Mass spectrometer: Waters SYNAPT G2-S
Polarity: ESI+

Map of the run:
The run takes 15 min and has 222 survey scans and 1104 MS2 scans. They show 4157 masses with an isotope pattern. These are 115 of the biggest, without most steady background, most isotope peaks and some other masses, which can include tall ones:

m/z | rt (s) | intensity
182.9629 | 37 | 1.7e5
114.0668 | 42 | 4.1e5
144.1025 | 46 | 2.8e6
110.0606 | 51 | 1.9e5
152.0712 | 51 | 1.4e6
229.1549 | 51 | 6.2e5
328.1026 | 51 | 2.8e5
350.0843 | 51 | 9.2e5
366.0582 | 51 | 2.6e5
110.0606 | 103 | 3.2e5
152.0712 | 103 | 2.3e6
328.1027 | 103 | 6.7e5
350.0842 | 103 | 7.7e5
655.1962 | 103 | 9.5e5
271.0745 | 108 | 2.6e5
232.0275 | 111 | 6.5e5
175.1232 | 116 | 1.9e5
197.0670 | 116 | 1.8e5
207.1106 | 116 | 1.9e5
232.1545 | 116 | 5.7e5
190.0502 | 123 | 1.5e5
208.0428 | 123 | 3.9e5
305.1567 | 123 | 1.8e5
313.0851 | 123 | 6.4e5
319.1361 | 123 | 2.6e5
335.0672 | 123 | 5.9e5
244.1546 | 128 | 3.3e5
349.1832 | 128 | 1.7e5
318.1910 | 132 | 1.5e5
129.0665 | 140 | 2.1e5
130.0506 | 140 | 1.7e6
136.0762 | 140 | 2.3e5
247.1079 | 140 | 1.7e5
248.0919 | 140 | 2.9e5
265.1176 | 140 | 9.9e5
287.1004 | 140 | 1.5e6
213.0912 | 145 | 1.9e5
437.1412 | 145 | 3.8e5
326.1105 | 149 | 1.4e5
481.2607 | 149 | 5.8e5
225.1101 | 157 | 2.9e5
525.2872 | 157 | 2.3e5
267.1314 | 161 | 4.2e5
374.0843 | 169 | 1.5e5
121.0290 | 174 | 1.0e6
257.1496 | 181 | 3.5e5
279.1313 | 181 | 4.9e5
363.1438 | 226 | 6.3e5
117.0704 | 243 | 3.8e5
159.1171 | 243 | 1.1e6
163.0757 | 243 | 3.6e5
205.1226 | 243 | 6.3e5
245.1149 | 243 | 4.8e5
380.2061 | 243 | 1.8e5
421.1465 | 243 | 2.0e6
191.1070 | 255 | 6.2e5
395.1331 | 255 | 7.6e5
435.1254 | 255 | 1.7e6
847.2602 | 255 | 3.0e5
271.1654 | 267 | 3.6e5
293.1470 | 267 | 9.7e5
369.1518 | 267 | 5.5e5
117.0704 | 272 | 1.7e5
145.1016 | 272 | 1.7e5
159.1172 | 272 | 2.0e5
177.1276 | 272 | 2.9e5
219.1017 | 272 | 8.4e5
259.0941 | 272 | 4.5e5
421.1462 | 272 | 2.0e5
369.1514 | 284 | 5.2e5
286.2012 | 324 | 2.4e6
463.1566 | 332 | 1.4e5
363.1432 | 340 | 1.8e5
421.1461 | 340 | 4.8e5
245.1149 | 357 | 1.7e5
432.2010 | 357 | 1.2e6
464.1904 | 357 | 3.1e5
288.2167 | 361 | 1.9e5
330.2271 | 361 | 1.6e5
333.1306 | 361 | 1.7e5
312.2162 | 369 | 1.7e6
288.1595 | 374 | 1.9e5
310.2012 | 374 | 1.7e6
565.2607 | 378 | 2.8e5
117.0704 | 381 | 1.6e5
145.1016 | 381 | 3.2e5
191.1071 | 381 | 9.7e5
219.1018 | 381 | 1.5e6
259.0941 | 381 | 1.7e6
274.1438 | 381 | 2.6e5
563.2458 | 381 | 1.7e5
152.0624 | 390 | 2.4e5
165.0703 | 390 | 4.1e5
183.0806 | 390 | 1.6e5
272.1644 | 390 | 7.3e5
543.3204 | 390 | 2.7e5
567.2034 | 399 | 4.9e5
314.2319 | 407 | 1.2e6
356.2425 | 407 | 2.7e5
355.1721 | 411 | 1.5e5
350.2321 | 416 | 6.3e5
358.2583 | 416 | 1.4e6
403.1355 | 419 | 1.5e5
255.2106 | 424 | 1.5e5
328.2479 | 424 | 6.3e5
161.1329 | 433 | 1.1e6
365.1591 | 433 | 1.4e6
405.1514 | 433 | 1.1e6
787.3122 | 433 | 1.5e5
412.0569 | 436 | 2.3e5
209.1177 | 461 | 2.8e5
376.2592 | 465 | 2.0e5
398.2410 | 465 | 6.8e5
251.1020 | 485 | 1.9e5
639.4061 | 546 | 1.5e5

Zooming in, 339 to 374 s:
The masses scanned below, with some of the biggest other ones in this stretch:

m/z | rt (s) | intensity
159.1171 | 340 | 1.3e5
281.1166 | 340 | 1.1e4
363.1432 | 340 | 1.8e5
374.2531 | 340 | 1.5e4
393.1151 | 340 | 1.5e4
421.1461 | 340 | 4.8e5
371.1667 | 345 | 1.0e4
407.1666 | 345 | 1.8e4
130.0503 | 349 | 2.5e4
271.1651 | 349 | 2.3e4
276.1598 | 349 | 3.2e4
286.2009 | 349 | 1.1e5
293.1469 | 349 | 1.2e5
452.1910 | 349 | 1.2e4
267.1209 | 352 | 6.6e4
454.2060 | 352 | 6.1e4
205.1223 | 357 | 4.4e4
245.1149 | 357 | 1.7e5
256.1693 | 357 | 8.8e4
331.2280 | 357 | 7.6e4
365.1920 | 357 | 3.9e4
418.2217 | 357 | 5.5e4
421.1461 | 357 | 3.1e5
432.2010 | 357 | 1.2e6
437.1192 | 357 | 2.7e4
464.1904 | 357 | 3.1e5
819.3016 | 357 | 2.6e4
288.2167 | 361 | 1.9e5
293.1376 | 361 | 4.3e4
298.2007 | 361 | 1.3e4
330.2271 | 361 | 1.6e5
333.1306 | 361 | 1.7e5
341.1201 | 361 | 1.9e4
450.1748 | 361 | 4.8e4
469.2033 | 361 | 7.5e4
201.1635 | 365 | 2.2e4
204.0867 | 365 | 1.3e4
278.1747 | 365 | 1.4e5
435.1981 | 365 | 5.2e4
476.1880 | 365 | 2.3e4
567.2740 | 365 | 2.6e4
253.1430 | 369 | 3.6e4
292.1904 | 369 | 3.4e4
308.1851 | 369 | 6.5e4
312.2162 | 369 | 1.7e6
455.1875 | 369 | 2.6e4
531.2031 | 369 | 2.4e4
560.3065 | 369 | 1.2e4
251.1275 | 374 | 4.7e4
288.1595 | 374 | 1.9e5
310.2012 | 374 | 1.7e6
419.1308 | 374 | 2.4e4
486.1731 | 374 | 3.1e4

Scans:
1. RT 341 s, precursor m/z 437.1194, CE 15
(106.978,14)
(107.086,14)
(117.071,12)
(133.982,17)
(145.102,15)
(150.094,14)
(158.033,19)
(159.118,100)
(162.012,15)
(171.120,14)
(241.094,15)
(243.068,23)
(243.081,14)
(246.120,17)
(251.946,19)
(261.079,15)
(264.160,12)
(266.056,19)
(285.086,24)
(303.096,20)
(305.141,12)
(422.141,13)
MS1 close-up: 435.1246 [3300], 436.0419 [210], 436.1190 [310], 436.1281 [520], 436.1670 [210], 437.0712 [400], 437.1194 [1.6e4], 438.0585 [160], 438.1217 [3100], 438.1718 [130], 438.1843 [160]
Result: Small ions: 159.118 C12H15+, 145.102 C11H13+, 117.071 C9H9+, 107.086 C8H11+.

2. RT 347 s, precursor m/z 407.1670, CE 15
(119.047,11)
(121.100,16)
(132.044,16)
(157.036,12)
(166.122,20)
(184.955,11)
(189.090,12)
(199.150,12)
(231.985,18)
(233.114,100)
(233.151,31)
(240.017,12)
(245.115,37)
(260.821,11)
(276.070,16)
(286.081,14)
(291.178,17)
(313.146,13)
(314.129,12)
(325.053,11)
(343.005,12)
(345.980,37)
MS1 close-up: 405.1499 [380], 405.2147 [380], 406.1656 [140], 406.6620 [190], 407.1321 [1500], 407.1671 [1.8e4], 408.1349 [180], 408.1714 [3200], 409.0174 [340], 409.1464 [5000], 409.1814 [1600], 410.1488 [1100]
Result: Ion formula probably C19H28NaO8+. Another ion of the same compound would help confirm this. Estimated probability 0.84.
Peak formulas, by exact mass:
  119.047: C6H8NaO+
  199.150: C15H19+
  233.114: C12H18NaO3+
  233.151: C13H22NaO2+
  245.115: C13H18NaO3+
  313.146: C19H21O4+

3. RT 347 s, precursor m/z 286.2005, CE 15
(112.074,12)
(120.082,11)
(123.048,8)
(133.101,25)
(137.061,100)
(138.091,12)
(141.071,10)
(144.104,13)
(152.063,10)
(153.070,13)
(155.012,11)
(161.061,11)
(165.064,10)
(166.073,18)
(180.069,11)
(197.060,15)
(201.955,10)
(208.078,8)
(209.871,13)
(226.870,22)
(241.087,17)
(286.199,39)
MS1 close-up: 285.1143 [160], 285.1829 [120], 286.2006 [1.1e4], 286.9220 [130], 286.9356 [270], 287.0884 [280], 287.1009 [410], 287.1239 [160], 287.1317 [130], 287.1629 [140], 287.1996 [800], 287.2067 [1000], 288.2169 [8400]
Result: Ion formula probably C15H28NO4+. Estimated probability 0.50.
Peak formulas, by exact mass:
  120.082: C8H10N+
  133.101: C10H13+
  137.061: C8H9O2+
  138.091: C8H12NO+
  141.071: C11H9+
  153.070: C12H9+
  286.199: C15H28NO4+ precursor

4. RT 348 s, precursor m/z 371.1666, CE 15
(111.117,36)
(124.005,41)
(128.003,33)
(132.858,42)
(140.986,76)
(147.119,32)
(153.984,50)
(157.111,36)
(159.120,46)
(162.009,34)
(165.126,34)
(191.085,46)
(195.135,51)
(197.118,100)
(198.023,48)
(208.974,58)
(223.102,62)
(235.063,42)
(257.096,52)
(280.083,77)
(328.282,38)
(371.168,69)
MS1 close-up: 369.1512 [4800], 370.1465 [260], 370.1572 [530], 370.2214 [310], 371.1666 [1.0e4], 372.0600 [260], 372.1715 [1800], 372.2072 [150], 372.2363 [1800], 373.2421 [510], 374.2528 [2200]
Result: Ion formula C16H28NaO8+; adduct and structure open. This scan alone may not settle the call. Some main peaks are unassigned, so the spectrum may be mixed.

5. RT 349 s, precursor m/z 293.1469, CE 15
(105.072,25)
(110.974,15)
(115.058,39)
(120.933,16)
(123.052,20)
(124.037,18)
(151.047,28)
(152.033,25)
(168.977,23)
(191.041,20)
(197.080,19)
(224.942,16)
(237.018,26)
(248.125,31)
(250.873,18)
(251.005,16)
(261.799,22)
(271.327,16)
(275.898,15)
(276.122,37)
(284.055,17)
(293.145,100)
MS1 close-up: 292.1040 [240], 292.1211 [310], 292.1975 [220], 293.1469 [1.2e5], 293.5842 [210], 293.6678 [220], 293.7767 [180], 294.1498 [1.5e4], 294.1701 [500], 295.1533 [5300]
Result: Ion formula C13H22N2NaO4+; adduct and structure open. This scan alone may not settle the call. Some main peaks are unassigned, so the spectrum may be mixed.

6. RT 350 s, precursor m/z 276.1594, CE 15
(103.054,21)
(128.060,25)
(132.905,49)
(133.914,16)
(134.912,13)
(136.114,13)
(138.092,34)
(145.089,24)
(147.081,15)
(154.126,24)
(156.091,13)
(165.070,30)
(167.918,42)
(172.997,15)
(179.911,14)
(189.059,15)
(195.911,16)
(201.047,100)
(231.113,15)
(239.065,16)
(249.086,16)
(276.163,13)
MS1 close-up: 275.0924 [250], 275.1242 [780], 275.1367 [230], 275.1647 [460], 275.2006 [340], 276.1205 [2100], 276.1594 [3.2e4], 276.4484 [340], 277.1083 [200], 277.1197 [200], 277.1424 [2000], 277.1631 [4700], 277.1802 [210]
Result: Ion formula probably C16H22NO3+. Some main peaks are unassigned, so the spectrum may be mixed.

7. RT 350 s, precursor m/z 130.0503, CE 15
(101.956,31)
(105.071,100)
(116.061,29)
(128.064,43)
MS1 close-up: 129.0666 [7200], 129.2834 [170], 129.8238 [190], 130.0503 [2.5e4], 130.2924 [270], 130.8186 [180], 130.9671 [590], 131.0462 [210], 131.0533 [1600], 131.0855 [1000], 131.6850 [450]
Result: Ion formula probably C5H8NO3+. This scan alone may not settle the call. Some main peaks are unassigned, so the spectrum may be mixed.

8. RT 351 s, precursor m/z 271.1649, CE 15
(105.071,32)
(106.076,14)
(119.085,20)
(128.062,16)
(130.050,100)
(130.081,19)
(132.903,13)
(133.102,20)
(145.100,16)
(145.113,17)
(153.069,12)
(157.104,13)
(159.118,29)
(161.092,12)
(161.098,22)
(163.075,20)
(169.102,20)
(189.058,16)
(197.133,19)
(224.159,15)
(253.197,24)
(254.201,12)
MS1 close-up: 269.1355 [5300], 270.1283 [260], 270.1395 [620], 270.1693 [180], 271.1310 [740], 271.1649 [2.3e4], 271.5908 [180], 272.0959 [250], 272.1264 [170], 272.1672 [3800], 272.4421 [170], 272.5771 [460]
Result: C13H23N2O4+; most likely C13H22N2O4 as [M+H]+. No structure assigned. This scan alone may not settle the call. Estimated probability 0.72.
Peak formulas, by exact mass:
  105.071: C8H9+
  119.085: C9H11+
  130.050: C5H8NO3+
  133.102: C10H13+
  145.100: C11H13+
  153.069: C12H9+
  159.118: C12H15+
  161.092: C6H13N2O3+
  163.075: C10H11O2+

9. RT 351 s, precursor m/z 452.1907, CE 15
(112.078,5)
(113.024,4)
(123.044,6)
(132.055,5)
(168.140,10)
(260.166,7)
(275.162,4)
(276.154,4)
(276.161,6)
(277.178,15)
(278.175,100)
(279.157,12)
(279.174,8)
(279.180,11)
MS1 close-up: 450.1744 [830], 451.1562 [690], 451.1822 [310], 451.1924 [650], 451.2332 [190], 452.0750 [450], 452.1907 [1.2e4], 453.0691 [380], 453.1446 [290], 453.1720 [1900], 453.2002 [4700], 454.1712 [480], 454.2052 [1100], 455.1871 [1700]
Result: C22H30NO9+; most likely C22H29NO9 as [M+H]+. No structure assigned. Estimated probability 0.85. Class: Organooxygen compounds. This scan alone may not settle the call.
Peak formulas, by exact mass:
  113.024: C5H5O3+
  123.044: C7H7O2+
  260.166: C16H22NO2+
  276.161: C16H22NO3+
  277.178: C17H25O3+
  278.175: C16H24NO3+
  279.157: C16H23O4+
  279.174: C20H23O+

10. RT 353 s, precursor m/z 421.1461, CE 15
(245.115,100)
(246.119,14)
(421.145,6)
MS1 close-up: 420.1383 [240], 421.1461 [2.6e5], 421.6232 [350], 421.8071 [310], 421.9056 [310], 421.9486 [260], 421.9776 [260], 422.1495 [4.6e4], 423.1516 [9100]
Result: C19H26NaO9+; most likely C19H26O9 as [M+Na]+. No structure assigned. Estimated probability 0.80.
Peak formulas, by exact mass:
  245.115: C13H18NaO3+
  421.145: C19H26NaO9+ precursor

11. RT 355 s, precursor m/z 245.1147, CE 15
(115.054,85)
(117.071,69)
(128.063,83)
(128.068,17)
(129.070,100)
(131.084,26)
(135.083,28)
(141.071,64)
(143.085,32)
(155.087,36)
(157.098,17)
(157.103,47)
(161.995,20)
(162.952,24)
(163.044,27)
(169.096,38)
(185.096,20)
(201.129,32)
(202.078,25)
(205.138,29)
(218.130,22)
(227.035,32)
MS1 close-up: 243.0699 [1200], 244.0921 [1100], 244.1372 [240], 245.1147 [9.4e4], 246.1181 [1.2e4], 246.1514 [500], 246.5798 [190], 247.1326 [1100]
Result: Appears at about the same time as scan 10, whose fragments include this mass, so it may be a piece formed before the scan. Going by this scan only: Ion formula probably C13H18NaO3+. Estimated probability 0.56.
Peak formulas, by exact mass:
  115.054: C9H7+
  117.071: C9H9+
  129.070: C10H9+
  141.071: C11H9+
  143.085: C11H11+
  155.087: C12H11+
  185.096: C13H13O+

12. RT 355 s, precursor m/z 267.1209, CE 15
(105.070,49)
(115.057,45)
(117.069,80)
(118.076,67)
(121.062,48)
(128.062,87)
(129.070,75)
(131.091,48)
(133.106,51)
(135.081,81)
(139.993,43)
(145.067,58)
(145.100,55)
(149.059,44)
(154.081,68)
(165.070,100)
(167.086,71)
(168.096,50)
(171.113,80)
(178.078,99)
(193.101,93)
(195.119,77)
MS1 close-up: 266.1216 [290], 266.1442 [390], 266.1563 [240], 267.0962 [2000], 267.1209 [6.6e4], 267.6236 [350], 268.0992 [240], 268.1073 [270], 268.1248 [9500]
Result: Ion formula probably C14H19O5+. This scan alone may not settle the call. Some main peaks are unassigned, so the spectrum may be mixed.

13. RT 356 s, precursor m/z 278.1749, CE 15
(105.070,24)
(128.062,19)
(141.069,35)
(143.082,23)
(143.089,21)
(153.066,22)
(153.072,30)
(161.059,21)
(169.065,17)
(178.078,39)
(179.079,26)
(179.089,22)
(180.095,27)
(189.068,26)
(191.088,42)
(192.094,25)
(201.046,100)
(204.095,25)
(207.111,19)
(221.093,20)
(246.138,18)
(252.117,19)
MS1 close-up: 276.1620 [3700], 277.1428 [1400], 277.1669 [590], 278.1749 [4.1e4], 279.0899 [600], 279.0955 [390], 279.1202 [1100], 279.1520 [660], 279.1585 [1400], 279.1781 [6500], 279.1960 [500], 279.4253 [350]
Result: Ion formula probably C16H24NO3+. Some main peaks are unassigned, so the spectrum may be mixed.

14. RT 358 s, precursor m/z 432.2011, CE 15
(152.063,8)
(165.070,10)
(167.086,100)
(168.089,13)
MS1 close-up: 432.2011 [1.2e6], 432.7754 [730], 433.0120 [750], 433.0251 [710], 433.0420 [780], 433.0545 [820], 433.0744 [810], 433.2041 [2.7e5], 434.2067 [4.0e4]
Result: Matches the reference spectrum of Diphenhydramine N-glucuronide. Formula C23H30NO7, ion [M]+, structure C[N+](C)(CCOC(c1ccccc1)c1ccccc1)C1OC(C(=O)O)C(O)C(O)C1O.
Peak formulas, by exact mass:
  165.070: C13H9+
  167.086: C13H11+ (piece *C(c1ccccc1)c1ccccc1)

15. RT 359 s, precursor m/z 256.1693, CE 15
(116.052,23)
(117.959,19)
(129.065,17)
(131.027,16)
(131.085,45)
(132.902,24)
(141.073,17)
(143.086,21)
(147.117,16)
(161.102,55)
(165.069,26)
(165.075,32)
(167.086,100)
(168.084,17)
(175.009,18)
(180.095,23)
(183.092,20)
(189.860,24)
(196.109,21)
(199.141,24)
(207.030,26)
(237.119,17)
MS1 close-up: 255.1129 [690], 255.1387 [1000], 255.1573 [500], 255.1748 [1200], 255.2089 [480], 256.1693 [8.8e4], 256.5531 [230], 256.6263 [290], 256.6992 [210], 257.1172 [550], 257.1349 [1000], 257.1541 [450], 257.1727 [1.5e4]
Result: Ion formula probably C17H22NO+. Some main peaks are unassigned, so the spectrum may be mixed.

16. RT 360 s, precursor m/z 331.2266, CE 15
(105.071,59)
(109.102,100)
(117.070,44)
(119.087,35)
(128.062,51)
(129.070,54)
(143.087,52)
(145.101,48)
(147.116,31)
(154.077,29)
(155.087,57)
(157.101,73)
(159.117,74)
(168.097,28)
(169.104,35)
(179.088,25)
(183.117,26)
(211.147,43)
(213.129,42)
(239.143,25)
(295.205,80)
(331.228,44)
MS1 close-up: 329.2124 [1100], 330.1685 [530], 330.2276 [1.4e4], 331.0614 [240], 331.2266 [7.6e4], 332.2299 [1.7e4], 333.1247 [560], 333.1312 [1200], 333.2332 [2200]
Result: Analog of Alfaxalone (CC(=O)C1CCC2C3CCC4CC(O)CCC4(C)C3C(=O)CC12C); mass difference -2.0157, -H2. Likely C21H30O3, observed as [M+H]+. The link is tentative.
Peak formulas, by exact mass:
  105.071: C8H9+
  109.102: C8H13+
  117.070: C9H9+
  129.070: C10H9+
  143.087: C11H11+
  145.101: C11H13+
  147.116: C11H15+
  155.087: C12H11+
  157.101: C12H13+
  159.117: C12H15+
  183.117: C14H15+
  211.147: C16H19+
  213.129: C15H17O+
  295.205: C21H27O+ (2 H2O lost)
  331.228: C21H31O3+ precursor

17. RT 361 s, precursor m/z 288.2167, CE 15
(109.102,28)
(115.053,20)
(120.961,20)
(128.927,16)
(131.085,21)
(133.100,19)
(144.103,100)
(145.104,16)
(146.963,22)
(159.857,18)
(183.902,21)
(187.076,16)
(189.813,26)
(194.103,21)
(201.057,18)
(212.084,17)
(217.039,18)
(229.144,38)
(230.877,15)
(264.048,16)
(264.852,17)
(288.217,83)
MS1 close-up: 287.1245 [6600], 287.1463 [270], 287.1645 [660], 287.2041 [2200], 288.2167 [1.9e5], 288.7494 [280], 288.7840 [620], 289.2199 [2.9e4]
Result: Ion formula probably C15H30NO4+. Some main peaks are unassigned, so the spectrum may be mixed.

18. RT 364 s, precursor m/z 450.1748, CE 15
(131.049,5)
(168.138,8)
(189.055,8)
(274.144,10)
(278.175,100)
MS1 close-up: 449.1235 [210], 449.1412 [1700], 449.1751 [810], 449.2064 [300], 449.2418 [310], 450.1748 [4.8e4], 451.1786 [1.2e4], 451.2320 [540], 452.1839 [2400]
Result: Ion formula probably C22H28NO9+. This scan alone may not settle the call. Estimated probability 0.79.
Peak formulas, by exact mass:
  131.049: C9H7O+
  168.138: C10H18NO+
  189.055: C11H9O3+
  274.144: C16H20NO3+
  278.175: C16H24NO3+

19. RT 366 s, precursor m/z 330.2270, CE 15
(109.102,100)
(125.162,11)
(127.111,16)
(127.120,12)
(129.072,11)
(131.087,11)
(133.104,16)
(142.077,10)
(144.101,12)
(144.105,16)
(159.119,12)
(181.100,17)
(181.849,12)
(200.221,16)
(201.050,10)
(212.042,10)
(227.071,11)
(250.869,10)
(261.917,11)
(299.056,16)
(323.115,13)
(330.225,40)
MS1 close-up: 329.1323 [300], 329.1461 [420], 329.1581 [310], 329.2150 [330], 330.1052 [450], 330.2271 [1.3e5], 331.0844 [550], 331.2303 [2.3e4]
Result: Ion formula probably C17H32NO5+. This scan alone may not settle the call.

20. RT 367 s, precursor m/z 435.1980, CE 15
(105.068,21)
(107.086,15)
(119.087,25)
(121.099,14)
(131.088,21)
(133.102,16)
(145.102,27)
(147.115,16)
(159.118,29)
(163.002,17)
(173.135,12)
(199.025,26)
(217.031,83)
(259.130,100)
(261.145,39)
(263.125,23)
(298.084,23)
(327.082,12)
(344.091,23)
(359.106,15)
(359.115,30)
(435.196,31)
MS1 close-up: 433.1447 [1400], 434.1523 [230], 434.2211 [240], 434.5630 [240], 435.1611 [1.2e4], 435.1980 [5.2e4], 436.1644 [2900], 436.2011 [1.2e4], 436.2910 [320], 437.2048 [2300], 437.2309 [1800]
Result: Small ions: 145.102 C11H13+, 133.102 C10H13+, 107.086 C8H11+.

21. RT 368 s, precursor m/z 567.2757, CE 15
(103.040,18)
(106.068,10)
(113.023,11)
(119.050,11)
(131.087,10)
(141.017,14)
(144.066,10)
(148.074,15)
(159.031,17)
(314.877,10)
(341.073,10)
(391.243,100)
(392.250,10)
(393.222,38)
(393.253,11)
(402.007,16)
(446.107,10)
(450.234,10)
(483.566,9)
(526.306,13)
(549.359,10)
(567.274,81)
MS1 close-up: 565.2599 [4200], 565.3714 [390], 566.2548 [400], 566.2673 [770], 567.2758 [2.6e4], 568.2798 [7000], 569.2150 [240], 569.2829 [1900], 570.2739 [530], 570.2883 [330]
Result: Precursor loses C6H8O6 to 391.243. Small ions: 144.066 C6H10NO3+.

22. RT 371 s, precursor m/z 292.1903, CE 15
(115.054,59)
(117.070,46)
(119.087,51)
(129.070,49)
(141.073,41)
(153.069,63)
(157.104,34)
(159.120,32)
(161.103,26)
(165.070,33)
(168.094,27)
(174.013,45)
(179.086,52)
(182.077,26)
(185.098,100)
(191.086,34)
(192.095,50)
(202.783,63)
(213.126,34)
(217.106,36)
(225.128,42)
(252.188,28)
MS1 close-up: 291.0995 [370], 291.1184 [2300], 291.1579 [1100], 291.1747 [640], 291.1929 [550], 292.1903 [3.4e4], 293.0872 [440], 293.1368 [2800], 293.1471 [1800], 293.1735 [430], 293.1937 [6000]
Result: Ion formula probably C17H26NO3+. Some main peaks are unassigned, so the spectrum may be mixed.

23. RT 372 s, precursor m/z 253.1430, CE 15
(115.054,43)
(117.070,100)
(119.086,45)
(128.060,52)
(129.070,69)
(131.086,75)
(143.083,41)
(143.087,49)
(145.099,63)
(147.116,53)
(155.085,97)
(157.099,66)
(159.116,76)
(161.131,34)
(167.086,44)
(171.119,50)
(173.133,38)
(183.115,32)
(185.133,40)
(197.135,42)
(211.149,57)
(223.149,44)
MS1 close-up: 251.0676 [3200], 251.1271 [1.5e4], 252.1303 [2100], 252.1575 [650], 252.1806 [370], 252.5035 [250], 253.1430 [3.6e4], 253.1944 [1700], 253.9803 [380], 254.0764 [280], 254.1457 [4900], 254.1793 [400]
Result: Ion formula probably C14H21O4+. Estimated probability 0.71.
Peak formulas, by exact mass:
  115.054: C9H7+
  117.070: C9H9+
  119.086: C9H11+
  129.070: C10H9+
  131.086: C10H11+
  143.087: C11H11+
  147.116: C11H15+
  155.085: C12H11+
  159.116: C12H15+ (C2H6O4 lost)
  161.131: C12H17+ (C2H4O4 lost)
  167.086: C13H11+
  171.119: C13H15+
  173.133: C13H17+ (CH4O4 lost)

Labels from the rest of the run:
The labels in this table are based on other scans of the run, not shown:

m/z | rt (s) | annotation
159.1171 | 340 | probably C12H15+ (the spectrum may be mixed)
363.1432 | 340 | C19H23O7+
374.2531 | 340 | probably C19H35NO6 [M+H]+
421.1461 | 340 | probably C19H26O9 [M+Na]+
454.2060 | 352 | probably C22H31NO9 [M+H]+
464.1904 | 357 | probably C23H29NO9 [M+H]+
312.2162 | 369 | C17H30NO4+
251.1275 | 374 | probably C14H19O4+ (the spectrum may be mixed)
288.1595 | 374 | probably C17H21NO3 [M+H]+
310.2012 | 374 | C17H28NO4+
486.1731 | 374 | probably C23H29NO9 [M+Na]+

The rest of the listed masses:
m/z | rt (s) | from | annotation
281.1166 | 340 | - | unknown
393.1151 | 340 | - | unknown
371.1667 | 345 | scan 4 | probably C16H28NaO8+ (the spectrum may be mixed)
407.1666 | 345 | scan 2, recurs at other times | tentatively C19H28NaO8+ (perhaps background, or a peak's tail)
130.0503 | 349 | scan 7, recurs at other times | tentatively C5H8NO3+ (the spectrum may be mixed) (perhaps background, or a peak's tail)
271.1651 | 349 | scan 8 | probably C13H22N2O4 [M+H]+
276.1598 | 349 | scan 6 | tentatively C16H22NO3+ (the spectrum may be mixed)
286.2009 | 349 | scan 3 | tentatively C15H28NO4+
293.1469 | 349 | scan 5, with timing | probably [M+Na]+ of the molecule that gives 271.1651 (C13H22N2O4)
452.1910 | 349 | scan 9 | probably C22H29NO9 [M+H]+
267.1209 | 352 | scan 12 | tentatively C14H19O5+ (the spectrum may be mixed)
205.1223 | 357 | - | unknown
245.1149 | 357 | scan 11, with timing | C13H18NaO3+, probably an in-source fragment of the molecule that gives 421.1461 (C19H26O9)
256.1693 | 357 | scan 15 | tentatively C17H22NO+ (the spectrum may be mixed)
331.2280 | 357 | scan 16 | probably C21H30O3 [M+H]+
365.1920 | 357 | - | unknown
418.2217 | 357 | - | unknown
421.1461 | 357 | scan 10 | probably C19H26O9 [M+Na]+
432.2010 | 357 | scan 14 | putatively Diphenhydramine N-glucuronide, C23H30NO7 [M]+
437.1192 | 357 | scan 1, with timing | probably [M+K]+ of the molecule that gives 421.1461 (C19H26O9)
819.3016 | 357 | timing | probably [2M+Na]+ of the molecule that gives 421.1461 (C19H26O9)
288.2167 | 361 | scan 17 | tentatively C15H30NO4+ (the spectrum may be mixed)
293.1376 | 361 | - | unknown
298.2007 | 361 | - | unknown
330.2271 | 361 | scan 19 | tentatively C17H32NO5+
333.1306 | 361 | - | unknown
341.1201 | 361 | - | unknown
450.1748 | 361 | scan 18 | tentatively C22H28NO9+
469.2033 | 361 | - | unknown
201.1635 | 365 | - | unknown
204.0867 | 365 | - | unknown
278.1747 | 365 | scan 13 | tentatively C16H24NO3+ (the spectrum may be mixed)
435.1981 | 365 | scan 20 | unknown
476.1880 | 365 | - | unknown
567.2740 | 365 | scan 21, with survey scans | probably an isotope peak of 565.2607
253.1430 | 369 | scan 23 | tentatively C14H21O4+
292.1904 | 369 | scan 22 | tentatively C17H26NO3+ (the spectrum may be mixed)
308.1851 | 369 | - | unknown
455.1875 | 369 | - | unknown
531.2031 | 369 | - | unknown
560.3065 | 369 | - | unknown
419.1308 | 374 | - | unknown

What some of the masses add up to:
- At 349 s, 2 masses probably come from one molecule, C13H22N2O4: 271.1651 [M+H]+ and 293.1469 [M+Na]+.
- At 357 s, 4 masses probably come from one molecule, C19H26O9: 421.1461 [M+Na]+, 437.1192 [M+K]+, 819.3016 [2M+Na]+ and 245.1149 fragment.